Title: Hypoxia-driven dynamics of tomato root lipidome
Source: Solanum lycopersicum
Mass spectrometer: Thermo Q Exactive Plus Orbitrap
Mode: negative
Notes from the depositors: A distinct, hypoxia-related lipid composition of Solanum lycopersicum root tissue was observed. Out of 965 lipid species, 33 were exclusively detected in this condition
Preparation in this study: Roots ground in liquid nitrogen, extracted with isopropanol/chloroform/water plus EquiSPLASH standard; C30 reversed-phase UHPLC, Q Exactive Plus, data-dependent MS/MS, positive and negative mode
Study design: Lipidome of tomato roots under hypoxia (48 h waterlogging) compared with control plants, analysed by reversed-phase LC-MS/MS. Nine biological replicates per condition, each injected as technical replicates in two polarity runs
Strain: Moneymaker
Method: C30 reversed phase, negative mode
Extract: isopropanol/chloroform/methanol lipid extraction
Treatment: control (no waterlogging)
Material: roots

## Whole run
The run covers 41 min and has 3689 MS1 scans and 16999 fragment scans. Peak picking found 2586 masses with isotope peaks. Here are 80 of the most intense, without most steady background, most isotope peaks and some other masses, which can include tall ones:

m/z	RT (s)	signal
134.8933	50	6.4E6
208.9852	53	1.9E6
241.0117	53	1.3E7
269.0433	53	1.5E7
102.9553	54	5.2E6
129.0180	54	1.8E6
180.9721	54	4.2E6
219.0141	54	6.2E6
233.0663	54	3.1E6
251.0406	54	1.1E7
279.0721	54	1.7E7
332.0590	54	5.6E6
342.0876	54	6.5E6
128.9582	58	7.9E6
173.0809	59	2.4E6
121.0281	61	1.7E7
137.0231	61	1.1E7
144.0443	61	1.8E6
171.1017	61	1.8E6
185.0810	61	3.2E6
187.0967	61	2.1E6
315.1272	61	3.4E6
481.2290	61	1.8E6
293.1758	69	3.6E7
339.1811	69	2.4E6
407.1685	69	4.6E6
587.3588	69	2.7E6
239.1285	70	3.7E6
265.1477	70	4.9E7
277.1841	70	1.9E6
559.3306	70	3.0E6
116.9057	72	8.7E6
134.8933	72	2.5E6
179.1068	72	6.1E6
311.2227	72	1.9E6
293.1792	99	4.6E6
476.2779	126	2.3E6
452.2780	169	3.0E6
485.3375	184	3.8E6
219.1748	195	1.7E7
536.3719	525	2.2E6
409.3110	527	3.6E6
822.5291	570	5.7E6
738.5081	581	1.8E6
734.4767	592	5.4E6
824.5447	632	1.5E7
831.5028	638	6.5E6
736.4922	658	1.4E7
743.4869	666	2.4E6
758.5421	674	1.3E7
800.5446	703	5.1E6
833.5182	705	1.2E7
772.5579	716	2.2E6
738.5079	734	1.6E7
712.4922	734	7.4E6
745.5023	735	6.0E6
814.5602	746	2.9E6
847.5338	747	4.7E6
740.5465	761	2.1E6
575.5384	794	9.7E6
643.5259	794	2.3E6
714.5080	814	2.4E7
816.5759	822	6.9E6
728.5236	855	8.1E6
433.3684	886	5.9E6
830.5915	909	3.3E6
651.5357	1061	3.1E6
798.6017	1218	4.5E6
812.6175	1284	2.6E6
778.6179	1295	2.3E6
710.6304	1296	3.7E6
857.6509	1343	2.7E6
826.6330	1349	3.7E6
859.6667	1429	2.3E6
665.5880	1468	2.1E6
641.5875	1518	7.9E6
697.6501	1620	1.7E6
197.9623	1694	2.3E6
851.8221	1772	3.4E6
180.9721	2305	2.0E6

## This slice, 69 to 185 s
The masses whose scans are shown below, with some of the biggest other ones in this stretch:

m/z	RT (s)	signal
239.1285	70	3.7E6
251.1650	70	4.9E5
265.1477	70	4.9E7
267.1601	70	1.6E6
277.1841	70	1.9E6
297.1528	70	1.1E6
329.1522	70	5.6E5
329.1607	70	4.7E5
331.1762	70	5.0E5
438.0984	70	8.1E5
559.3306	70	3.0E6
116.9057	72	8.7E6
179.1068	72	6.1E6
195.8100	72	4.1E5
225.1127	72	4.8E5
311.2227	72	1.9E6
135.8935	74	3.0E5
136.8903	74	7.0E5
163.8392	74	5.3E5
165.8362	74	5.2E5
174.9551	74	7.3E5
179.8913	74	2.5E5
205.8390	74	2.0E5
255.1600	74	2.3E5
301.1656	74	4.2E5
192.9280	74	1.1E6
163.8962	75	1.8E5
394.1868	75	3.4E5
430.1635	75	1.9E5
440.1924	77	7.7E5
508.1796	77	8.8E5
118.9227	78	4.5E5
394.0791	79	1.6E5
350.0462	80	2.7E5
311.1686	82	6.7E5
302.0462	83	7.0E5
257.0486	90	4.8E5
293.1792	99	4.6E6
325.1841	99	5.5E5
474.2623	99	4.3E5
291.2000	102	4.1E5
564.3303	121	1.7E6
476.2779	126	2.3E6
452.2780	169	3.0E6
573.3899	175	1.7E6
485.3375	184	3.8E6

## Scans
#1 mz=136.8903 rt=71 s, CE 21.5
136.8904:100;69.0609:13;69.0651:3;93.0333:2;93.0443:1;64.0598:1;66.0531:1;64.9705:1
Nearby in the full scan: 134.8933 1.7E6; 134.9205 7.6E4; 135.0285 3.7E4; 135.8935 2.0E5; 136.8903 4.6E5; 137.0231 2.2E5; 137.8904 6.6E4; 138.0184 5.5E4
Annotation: Reads as inorganic or metal-containing ion. A better scan would help confirm this. Confidence 0.78.

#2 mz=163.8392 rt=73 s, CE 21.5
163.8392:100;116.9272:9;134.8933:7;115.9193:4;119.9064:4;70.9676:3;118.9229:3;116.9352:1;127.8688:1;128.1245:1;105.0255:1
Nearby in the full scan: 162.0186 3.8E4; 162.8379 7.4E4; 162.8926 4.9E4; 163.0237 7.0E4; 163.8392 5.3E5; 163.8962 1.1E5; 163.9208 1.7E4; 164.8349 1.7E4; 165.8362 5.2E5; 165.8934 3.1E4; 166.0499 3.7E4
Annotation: Reads as inorganic or metal-containing ion. Confidence 0.80.

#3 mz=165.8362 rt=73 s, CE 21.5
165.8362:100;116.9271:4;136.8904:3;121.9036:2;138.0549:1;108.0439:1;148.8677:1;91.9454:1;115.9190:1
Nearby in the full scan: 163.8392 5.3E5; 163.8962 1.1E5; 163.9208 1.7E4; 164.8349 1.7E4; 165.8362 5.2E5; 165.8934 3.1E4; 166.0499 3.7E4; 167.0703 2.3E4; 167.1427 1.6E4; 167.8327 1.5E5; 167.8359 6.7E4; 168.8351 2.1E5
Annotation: Reads as inorganic or metal-containing ion. Confidence 0.80.

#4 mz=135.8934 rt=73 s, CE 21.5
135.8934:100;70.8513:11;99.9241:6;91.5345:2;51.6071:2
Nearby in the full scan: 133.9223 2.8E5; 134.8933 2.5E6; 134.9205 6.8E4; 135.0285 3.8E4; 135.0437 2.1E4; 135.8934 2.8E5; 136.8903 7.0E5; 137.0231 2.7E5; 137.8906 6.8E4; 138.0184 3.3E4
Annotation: Reads as inorganic or metal-containing ion. A better scan would help confirm this. Confidence 0.78.

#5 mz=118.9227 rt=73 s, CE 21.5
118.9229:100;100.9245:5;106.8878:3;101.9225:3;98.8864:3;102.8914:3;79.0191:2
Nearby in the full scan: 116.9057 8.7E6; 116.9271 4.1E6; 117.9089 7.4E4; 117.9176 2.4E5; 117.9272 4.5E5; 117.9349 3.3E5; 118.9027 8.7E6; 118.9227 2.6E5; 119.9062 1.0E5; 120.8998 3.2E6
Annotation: Reads as inorganic or metal-containing ion. Confidence 0.65. The spectrum may be mixed.

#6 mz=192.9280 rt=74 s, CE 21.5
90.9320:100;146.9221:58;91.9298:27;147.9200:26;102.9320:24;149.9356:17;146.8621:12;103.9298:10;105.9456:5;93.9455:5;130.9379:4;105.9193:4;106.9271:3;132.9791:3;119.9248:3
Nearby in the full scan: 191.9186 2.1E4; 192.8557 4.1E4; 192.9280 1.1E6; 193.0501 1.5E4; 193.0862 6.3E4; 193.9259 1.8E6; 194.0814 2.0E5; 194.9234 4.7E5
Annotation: Reads as inorganic or metal-containing ion. Confidence 0.80.

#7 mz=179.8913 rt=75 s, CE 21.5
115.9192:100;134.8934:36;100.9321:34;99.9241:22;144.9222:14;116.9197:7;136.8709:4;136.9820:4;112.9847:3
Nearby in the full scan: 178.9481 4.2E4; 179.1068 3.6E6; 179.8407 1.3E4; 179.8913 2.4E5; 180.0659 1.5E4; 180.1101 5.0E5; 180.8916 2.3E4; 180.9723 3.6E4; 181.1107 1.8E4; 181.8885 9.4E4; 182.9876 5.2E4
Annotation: Reads as inorganic or metal-containing ion. Confidence 0.80. The spectrum may be mixed.

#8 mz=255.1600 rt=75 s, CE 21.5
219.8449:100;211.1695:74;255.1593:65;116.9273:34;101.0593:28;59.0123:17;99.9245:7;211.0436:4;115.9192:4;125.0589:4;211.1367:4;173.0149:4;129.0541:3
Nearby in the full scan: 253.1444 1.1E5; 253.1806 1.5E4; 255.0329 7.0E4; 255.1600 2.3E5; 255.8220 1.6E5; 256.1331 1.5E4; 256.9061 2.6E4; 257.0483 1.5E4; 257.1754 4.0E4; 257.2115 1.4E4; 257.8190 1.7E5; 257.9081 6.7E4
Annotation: Ion formula probably C14H23O4-.

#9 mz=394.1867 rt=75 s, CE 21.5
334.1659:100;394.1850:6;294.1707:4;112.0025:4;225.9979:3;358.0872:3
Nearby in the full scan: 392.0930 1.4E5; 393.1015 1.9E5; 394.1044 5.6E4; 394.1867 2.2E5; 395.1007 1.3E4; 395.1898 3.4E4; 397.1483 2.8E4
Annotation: Ion formula probably C20H28NO7-. Another ion of the same compound would help confirm this. Confidence 0.82.

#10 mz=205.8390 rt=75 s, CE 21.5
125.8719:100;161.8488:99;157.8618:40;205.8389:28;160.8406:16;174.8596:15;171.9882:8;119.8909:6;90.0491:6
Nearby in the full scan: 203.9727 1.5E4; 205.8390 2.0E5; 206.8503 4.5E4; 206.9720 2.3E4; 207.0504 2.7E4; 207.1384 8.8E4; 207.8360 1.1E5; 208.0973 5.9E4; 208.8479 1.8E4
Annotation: Reads as inorganic or metal-containing ion. Confidence 0.80.

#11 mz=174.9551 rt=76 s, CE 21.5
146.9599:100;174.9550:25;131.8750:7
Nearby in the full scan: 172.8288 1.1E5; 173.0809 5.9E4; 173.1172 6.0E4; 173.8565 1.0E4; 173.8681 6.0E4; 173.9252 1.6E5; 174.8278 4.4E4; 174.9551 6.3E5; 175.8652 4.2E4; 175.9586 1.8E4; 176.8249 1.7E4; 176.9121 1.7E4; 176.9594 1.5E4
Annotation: Reads as inorganic or metal-containing ion. Confidence 0.80.

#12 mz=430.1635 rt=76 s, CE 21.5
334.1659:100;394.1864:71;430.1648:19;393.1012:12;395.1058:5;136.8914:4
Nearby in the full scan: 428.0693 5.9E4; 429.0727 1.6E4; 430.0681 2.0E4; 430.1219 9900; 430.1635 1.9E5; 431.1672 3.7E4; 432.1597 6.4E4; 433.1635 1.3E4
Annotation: Comes out with scan 9, and the two masses fit one molecule, C20H29NO7, as [M-H]- there and [M+Cl]- here. That would make the ion C20H29ClNO7-.

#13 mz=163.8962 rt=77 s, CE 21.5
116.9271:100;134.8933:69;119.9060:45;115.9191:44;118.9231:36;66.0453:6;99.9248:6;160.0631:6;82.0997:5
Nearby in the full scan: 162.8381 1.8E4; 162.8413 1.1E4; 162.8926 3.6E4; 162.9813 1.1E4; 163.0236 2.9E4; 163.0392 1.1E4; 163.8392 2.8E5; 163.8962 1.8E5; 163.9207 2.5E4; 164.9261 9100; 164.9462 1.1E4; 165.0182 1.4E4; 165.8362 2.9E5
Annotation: Reads as inorganic or metal-containing ion. Confidence 0.80. The spectrum may be mixed.

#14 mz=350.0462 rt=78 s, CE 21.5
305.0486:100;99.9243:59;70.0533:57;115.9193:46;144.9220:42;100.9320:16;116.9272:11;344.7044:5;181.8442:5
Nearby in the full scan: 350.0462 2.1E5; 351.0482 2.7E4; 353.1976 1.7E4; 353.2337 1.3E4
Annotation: Reads as inorganic or metal-containing ion. Confidence 0.80.

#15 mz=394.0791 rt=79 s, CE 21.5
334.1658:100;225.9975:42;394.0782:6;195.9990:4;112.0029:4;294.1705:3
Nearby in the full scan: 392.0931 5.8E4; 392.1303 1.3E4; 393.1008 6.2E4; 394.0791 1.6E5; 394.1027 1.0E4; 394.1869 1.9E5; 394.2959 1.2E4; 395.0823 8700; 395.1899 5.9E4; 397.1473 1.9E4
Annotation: Likely formula C18H13N5O6 ([M-H]-, ion C18H12N5O6-). Some main peaks are unassigned, so the spectrum may be mixed. The spectrum may be mixed.

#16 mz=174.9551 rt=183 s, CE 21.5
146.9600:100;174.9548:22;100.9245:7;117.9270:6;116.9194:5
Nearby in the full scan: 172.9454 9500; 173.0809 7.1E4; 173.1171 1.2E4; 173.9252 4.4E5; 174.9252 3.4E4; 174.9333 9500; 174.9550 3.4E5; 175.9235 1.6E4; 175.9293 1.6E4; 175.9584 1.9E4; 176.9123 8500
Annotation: Reads as inorganic or metal-containing ion. Confidence 0.80.

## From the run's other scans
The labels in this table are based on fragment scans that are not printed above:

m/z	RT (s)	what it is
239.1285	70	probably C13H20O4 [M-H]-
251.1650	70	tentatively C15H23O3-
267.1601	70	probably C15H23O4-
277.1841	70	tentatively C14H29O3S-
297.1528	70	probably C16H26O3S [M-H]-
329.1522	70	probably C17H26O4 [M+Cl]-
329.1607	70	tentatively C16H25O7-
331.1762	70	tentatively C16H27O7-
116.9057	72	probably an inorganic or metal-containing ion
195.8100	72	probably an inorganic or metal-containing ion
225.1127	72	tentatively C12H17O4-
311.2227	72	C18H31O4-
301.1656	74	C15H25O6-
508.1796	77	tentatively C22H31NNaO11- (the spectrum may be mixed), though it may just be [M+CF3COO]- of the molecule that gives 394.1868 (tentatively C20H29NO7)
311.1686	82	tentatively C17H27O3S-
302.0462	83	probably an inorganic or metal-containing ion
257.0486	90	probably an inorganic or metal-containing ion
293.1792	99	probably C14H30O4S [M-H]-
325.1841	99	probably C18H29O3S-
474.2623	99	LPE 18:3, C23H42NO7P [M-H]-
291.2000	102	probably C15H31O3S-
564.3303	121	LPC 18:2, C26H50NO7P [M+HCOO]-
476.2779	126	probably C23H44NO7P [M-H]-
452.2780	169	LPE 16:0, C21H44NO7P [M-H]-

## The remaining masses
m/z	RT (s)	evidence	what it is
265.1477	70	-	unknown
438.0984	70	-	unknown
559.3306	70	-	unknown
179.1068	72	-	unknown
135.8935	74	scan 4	probably an inorganic or metal-containing ion
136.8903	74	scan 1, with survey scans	probably an isotope peak of 134.8933
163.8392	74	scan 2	probably an inorganic or metal-containing ion
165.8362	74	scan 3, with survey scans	probably an isotope peak of 163.8392
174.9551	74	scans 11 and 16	probably an inorganic or metal-containing ion
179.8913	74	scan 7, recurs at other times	probably an inorganic or metal-containing ion (perhaps background, or a peak's tail)
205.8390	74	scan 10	probably an inorganic or metal-containing ion
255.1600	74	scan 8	tentatively C14H23O4-
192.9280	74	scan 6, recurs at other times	probably an inorganic or metal-containing ion (perhaps background, or a peak's tail)
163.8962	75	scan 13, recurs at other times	probably an inorganic or metal-containing ion (perhaps background, or a peak's tail)
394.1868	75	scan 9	tentatively C20H28NO7-, which with 440.1924 and 430.1635 fits [M-H]- of C20H29NO7
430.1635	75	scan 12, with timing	probably [M+Cl]- of the molecule that gives 394.1868 (tentatively C20H29NO7)
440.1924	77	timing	probably [M+HCOO]- of the molecule that gives 394.1868 (tentatively C20H29NO7)
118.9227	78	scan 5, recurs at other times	probably an inorganic or metal-containing ion (perhaps background, or a peak's tail)
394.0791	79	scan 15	probably C18H13N5O6 [M-H]- (the spectrum may be mixed)
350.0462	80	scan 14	probably an inorganic or metal-containing ion
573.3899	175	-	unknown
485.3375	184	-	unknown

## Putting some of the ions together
- At 75 s, 3 masses probably come from one molecule, C20H29NO7: 394.1868 [M-H]-, 440.1924 [M+HCOO]- and 430.1635 [M+Cl]-.